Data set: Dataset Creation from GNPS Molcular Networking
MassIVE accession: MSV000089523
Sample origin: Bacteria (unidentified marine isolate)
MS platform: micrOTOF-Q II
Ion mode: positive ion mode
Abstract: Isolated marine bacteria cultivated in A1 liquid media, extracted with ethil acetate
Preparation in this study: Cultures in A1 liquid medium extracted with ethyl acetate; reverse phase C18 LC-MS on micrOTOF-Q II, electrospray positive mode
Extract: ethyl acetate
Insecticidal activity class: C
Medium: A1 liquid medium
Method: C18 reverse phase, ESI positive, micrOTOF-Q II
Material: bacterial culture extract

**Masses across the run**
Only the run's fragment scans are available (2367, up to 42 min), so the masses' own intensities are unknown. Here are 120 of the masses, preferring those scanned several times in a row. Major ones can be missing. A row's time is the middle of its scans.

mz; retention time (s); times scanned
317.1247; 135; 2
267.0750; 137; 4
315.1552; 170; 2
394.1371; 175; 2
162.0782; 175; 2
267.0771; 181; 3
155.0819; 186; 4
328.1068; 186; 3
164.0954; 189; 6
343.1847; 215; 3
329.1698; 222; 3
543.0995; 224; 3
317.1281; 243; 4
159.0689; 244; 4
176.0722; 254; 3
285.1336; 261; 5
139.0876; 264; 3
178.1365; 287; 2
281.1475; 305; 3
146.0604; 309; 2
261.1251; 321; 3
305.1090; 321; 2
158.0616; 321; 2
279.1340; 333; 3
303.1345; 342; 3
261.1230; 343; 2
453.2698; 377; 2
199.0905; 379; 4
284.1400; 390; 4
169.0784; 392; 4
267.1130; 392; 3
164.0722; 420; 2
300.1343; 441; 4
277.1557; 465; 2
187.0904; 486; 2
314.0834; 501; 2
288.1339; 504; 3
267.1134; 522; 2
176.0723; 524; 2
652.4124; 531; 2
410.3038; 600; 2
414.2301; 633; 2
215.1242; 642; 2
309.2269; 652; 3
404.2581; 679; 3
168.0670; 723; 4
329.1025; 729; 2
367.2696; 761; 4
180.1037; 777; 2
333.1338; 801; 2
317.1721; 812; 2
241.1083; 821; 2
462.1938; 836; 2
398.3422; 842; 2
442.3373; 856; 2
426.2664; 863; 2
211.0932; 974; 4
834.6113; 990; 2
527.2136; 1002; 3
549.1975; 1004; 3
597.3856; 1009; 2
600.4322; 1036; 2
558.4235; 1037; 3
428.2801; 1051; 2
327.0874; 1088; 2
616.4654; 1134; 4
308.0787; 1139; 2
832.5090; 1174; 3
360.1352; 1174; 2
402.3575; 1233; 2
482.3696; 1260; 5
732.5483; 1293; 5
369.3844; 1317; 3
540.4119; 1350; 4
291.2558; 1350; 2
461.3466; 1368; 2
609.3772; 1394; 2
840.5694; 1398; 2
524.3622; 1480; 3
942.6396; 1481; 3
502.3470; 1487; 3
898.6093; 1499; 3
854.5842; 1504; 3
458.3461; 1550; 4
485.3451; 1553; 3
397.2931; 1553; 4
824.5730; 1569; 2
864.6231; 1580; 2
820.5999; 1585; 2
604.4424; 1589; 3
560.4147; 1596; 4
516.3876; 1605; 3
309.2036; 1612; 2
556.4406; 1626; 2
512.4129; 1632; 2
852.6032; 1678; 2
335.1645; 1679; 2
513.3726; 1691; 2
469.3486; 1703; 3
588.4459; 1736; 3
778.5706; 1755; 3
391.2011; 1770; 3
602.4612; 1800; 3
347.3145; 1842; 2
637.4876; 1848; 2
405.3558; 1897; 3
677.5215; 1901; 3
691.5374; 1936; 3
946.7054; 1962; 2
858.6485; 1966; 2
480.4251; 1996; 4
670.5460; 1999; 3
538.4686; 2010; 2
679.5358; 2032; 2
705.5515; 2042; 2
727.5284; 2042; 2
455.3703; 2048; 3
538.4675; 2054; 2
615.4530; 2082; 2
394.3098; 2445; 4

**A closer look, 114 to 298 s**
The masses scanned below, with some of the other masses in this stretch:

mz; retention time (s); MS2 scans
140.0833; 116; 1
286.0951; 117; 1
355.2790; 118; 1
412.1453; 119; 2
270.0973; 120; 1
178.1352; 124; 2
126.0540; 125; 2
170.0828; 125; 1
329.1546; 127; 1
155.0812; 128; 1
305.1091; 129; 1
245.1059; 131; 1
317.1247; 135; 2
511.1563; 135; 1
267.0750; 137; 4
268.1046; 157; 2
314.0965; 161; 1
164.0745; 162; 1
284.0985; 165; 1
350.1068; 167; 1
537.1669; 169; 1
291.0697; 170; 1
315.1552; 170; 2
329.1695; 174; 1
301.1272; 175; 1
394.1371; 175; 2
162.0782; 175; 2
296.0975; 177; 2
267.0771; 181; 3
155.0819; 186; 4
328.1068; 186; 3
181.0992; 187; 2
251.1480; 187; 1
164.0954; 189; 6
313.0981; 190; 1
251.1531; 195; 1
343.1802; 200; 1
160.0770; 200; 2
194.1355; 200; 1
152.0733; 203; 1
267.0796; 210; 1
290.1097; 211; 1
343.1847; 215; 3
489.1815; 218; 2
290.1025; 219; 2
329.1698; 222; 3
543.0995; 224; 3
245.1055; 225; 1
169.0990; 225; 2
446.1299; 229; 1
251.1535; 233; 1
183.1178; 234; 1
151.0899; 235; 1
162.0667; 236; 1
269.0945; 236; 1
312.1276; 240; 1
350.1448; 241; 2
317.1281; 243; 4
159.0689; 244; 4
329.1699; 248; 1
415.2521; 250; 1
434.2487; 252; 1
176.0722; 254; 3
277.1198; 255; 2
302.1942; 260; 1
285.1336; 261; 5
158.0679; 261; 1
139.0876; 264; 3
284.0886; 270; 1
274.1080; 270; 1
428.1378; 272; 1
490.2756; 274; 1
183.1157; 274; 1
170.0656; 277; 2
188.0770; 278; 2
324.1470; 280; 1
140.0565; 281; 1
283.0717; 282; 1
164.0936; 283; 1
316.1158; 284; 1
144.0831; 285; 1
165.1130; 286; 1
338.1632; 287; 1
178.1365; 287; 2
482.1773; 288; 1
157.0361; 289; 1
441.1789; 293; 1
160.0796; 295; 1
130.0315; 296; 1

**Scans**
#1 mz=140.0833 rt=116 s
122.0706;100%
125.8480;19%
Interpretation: Best ion formula, uncertain: C6H10N3O+. This scan alone may not settle the call. Confidence 0.60.
Peak formulas, by exact mass: 122.0706: C6H8N3+

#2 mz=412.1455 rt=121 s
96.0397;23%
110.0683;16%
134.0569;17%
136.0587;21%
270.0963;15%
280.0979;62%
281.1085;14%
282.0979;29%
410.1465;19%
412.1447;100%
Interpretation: C16H22N5O8+; most likely C16H21N5O8 as [M+H]+. No structure assigned. This scan alone may not settle the call. Confidence 0.88.
Peak formulas, by exact mass: 412.1447: precursor | 281.1085: C8H17N4O7+ | 136.0587: C4H10NO4+
Candidates for C16H21N5O8 [M+H]+, with the chance of each: O=C(O)CCCC(Nc1ncnc2c1ncn2C1OC(CO)C(O)C1O)C(=O)O (in silico) (13%) | CC1(C(=O)[O-])Nc2c3ncn(C4OC(CO)C(O)C4O)c3nc[n+]2C(C)(O)C1O (6%) | other (81%)

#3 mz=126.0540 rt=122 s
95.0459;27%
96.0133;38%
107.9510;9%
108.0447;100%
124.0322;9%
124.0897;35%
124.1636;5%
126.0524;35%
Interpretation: C6H8NO2+; most likely C6H7NO2 as [M+H]+. No structure assigned. This scan alone may not settle the call. Confidence 0.82.
Peak formulas, by exact mass: 108.0447: C6H6NO+

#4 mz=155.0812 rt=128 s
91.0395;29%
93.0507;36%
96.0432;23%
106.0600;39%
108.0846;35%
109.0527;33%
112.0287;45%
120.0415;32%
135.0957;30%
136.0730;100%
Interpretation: Best ion formula, uncertain: C7H11N2O2+. This scan alone may not settle the call. Much of the strong signal is not assigned to this ion.

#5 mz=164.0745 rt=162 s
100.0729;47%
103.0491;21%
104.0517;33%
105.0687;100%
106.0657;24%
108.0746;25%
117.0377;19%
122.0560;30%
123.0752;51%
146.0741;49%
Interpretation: Losses from the precursor: C2H4O2 to 104.0517.

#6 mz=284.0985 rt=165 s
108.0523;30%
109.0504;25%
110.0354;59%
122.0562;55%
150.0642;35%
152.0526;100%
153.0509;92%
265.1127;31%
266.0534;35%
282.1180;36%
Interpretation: Unassigned.

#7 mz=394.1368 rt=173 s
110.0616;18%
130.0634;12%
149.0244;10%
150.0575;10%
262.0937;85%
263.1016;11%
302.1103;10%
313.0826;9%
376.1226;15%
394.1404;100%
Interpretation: Formula candidates: C19H19F3N3O3+, score 0.49; C22H18F2N3O2+, score 0.47. Losses from the precursor: H2O to 376.1226, C5H8O4 to 262.0937.

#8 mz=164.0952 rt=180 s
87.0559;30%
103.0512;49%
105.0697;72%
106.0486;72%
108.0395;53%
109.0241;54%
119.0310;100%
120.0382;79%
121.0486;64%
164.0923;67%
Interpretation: Best ion formula, uncertain: C7H10N5+. This scan alone may not settle the call. Much of the strong signal is not assigned to this ion.

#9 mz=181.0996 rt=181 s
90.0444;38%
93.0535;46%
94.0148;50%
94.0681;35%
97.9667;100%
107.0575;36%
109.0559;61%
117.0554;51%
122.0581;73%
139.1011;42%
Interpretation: Best ion formula, uncertain: C9H13N2O2+. This scan alone may not settle the call. Much of the strong signal is not assigned to this ion.

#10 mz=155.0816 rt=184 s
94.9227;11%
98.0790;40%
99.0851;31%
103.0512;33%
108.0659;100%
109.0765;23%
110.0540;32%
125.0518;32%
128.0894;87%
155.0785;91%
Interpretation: Losses from the precursor: CH2O2 to 109.0765. Low-mass fragments fit 109.0765 C6H9N2+.

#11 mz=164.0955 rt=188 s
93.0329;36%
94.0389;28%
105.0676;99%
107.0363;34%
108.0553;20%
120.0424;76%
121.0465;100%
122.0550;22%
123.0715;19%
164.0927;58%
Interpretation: No annotation.

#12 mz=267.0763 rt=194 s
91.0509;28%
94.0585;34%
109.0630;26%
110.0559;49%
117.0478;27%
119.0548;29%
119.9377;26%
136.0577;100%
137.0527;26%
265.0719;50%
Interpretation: No annotation.

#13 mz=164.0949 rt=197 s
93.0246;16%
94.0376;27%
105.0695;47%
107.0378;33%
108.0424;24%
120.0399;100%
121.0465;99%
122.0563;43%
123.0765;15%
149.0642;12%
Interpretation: Best ion formula, uncertain: C7H10N5+. This scan alone may not settle the call. Much of the strong signal is not assigned to this ion.

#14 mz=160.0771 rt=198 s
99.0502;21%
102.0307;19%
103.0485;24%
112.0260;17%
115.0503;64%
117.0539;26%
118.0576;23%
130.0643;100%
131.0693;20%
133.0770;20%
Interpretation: Best ion formula, uncertain: C10H10NO+. This scan alone may not settle the call. Much of the strong signal is not assigned to this ion.

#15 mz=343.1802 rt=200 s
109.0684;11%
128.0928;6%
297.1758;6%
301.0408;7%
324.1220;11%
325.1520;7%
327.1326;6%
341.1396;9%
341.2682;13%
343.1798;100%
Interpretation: Losses from the precursor: CH2O2 to 297.1758.

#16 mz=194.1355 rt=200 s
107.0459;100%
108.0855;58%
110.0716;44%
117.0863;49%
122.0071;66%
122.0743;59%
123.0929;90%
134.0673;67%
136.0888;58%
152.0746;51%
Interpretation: No confident match or formula.

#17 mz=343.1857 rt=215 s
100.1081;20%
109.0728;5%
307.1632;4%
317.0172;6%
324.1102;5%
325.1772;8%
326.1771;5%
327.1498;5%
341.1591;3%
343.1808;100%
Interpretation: Losses from the precursor: 2 H2O to 307.1632.

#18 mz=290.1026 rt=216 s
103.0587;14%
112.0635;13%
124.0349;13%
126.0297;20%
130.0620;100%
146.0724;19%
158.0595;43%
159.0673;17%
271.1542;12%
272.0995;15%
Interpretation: Losses from the precursor: C5H8O4 to 158.0595.

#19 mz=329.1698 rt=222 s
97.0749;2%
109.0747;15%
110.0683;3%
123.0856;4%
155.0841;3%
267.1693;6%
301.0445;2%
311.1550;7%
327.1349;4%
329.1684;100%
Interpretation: Losses from the precursor: H2O to 311.1550.

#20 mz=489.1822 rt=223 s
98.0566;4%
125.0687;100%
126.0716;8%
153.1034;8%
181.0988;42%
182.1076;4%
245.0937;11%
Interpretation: Best ion formula, uncertain: C20H33N4O6S2+. Confidence 0.81.
Peak formulas, by exact mass: 153.1034: C8H13N2O+ | 125.0687: C6H9N2O+

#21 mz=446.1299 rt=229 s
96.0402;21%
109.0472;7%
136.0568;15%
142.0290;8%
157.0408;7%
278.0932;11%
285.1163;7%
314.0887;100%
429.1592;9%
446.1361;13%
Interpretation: Losses from the precursor: C5H8O4 to 314.0887. Low-mass fragments fit 109.0472 C3H9O4+.

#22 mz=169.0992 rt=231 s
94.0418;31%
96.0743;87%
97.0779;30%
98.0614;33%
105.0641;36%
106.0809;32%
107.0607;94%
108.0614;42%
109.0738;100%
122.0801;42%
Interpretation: Low-mass fragments fit 98.0614 C5H8NO+.

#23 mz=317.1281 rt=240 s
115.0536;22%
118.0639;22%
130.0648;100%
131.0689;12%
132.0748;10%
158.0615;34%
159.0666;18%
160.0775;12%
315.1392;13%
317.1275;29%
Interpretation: Best ion formula, uncertain: C20H17N2O2+. Confidence 0.61.
Peak formulas, by exact mass: 317.1275: precursor | 130.0648: C9H8N+ | 118.0639: C8H8N+ | 115.0536: C9H7+

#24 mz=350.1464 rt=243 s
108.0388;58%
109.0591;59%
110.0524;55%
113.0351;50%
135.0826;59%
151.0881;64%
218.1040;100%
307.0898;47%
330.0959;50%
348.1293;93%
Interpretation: Losses from the precursor: C5H8O4 to 218.1040.

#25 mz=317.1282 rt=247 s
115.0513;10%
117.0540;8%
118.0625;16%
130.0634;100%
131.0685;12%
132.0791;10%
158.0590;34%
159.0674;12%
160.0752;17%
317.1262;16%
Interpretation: Best ion formula, uncertain: C20H17N2O2+. Confidence 0.61.
Peak formulas, by exact mass: 317.1262: precursor | 160.0752: C10H10NO+ | 158.0590: C10H8NO+ | 132.0791: C9H10N+ | 130.0634: C9H8N+ | 115.0513: C4H7N2O2+

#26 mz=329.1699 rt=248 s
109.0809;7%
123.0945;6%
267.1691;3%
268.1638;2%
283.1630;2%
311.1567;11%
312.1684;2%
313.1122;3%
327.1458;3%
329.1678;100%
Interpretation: Losses from the precursor: H2O to 311.1567, CH2O2 to 283.1630.

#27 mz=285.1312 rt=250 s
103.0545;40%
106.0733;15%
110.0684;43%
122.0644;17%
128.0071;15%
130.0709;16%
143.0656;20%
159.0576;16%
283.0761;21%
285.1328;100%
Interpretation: Best ion formula, uncertain: C15H17N4O2+. This scan alone may not settle the call. Much of the strong signal is not assigned to this ion.

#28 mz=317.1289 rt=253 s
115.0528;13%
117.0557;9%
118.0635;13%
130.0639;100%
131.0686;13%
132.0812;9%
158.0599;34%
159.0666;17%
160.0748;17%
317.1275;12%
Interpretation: Best ion formula, uncertain: C20H17N2O2+. Confidence 0.61.
Peak formulas, by exact mass: 317.1275: precursor | 160.0748: C10H10NO+ | 158.0599: C10H8NO+ | 132.0812: C9H10N+ | 130.0639: C9H8N+ | 118.0635: C8H8N+ | 115.0528: C9H7+

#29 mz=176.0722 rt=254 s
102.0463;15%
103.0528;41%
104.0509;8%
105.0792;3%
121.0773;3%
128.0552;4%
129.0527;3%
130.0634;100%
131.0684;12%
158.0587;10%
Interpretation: C10H10NO2+; most likely C10H9NO2 as [M+H]+. No structure assigned. This scan alone may not settle the call. Confidence 0.89.
Peak formulas, by exact mass: 158.0587: C10H8NO+ | 130.0634: C9H8N+ | 103.0528: C8H7+

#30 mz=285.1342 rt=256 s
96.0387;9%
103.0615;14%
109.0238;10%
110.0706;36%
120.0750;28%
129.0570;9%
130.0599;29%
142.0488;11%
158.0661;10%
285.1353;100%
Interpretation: Best ion formula, uncertain: C15H17N4O2+. This scan alone may not settle the call. Confidence 0.83.
Peak formulas, by exact mass: 285.1353: precursor | 130.0599: C4H8N3O2+ | 120.0750: C3H10N3O2+ | 110.0706: C5H8N3+
Candidates, with the chance of each: Phe-his, NC(Cc1ccccc1)C(=O)NC(Cc1cnc[nH]1)C(=O)O as [M+H-H2O]+ (24%) | CYCLO(-HIS-PHE), O=C1NC(Cc2cnc[nH]2)C(=O)NC1Cc1ccccc1 as [M+H]+ (23%) | other (53%)

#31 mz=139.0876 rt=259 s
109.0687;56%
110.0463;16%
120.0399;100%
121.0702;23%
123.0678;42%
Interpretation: Best ion formula, uncertain: C7H11N2O+. This scan alone may not settle the call. Much of the strong signal is not assigned to this ion.

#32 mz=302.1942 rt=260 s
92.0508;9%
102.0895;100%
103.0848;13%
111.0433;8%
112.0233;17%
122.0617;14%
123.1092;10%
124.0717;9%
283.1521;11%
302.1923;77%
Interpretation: Low-mass fragments fit 103.0848 C4H11N2O+.

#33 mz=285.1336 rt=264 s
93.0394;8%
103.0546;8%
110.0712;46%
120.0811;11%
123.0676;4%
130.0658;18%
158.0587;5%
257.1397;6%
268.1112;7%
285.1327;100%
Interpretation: Best ion formula, uncertain: C15H17N4O2+. Confidence 0.86. Likely class: Carboxylic acids and derivatives.
Peak formulas, by exact mass: 285.1327: precursor | 257.1397: C14H17N4O+ | 158.0587: C10H8NO+ | 130.0658: C9H8N+ | 120.0811: C8H10N+ | 110.0712: C5H8N3+ | 103.0546: C8H7+

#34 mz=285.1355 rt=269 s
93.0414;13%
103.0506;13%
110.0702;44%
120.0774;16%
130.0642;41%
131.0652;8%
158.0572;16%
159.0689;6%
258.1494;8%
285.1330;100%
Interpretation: Best ion formula, uncertain: C15H17N4O2+. Confidence 0.83. Likely class: Carboxylic acids and derivatives. This scan alone may not settle the call.
Peak formulas, by exact mass: 285.1330: precursor | 130.0642: C9H8N+ | 120.0774: C3H10N3O2+ | 110.0702: C5H8N3+ | 103.0506: C3H7N2O2+
Candidates, with the chance of each: Phe-his, NC(Cc1ccccc1)C(=O)NC(Cc1cnc[nH]1)C(=O)O as [M+H-H2O]+ (24%) | CYCLO(-HIS-PHE), O=C1NC(Cc2cnc[nH]2)C(=O)NC1Cc1ccccc1 as [M+H]+ (23%) | other (53%)

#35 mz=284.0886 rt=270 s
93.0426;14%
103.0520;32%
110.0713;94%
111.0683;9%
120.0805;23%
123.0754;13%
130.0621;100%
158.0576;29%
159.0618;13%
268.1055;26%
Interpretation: Formula candidates: C11H14N3O6+, score 0.47.

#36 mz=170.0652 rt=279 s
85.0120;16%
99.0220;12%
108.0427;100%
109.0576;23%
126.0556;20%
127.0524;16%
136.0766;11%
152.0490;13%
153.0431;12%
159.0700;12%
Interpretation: Formula candidates: C8H12NOS+, score 0.09. Losses from the precursor: H2S to 136.0766.

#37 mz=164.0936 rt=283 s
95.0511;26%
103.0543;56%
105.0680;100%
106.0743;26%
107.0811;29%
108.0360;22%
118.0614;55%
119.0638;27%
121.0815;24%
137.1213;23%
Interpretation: Best ion formula, uncertain: C7H10N5+. This scan alone may not settle the call. Much of the strong signal is not assigned to this ion.

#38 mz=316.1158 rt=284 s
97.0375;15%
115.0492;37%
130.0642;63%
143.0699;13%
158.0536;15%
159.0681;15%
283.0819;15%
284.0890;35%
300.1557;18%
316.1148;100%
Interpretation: Losses from the precursor: CH4O to 284.0890.

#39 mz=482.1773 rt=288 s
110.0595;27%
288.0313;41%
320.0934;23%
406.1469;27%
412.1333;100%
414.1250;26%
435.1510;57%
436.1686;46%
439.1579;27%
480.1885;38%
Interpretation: Formula candidates: C21H28N3O10+, score 0.15. Losses from the precursor: CH2O2 to 436.1686.

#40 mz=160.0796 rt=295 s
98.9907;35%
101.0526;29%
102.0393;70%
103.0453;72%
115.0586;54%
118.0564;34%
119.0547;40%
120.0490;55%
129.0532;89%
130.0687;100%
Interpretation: Losses from the precursor: CH2O to 130.0687, CH3NO to 115.0586.

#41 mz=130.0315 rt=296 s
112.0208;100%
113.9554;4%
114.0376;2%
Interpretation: C5H8NOS+; most likely C5H7NOS as [M+H]+. No structure assigned. Confidence 0.85.
Peak formulas, by exact mass: 112.0208: C5H6NS+
Candidates for C5H7NOS [M+H]+, with the chance of each: (4-methyl-1,3-thiazol-2-yl)methanol, Cc1csc(CO)n1 (28%) | (5-methyl-1,3-thiazol-2-yl)methanol, Cc1cnc(CO)s1 (6%) | 1-(1,3-thiazol-2-yl)ethanol, CC(O)c1nccs1 (4%) | other (62%)

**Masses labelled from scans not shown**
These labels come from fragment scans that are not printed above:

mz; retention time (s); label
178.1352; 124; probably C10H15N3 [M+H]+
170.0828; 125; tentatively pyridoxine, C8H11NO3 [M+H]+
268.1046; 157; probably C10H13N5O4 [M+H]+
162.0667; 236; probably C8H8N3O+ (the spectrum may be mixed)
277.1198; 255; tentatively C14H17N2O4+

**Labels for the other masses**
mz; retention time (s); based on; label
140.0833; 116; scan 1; tentatively C6H10N3O+
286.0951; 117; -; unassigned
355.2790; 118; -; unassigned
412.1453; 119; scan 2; probably C16H21N5O8 [M+H]+
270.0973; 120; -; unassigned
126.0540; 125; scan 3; probably C6H7NO2 [M+H]+
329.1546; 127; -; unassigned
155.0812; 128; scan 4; tentatively C7H11N2O2+ (the spectrum may be mixed)
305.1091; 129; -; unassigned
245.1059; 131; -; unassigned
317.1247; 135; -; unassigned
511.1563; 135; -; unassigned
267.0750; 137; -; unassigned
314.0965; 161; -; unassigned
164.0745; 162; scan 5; unassigned
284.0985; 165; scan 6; unassigned
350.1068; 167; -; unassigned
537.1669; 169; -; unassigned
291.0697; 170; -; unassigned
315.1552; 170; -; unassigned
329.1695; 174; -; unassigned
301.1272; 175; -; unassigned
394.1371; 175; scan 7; unassigned
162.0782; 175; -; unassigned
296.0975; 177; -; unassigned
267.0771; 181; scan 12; unassigned
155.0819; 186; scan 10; unassigned
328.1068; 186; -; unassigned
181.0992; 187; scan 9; tentatively C9H13N2O2+ (the spectrum may be mixed)
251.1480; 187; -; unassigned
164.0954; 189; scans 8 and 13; tentatively C7H10N5+ (the spectrum may be mixed)
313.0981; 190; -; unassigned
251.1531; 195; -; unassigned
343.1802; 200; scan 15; unassigned
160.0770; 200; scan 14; tentatively C10H10NO+ (the spectrum may be mixed)
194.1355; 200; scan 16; unassigned
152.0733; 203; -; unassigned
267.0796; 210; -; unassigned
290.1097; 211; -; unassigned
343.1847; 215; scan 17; unassigned
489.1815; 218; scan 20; tentatively C20H33N4O6S2+
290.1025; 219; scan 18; unassigned
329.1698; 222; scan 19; unassigned
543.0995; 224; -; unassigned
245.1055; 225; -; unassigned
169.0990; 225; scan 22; unassigned
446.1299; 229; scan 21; unassigned
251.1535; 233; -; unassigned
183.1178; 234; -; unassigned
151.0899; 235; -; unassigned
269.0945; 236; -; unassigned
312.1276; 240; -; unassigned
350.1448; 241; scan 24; unassigned
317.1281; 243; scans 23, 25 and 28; tentatively C20H17N2O2+
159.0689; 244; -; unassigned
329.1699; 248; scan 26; unassigned
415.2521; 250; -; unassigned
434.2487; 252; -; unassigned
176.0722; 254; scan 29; probably C10H9NO2 [M+H]+
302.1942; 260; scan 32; unassigned
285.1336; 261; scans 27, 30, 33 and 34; tentatively C15H17N4O2+ (the spectrum may be mixed)
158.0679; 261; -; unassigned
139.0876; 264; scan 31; tentatively C7H11N2O+ (the spectrum may be mixed)
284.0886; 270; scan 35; unassigned
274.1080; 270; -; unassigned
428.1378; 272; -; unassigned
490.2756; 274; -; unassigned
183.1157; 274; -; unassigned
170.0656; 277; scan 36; unassigned
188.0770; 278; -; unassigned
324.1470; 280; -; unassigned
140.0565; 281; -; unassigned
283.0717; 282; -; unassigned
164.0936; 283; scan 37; tentatively C7H10N5+ (the spectrum may be mixed)
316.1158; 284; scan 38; unassigned
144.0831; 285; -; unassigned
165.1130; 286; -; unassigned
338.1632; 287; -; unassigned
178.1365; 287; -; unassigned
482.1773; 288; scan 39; unassigned
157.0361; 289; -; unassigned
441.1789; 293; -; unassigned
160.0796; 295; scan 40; unassigned
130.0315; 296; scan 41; probably C5H7NOS [M+H]+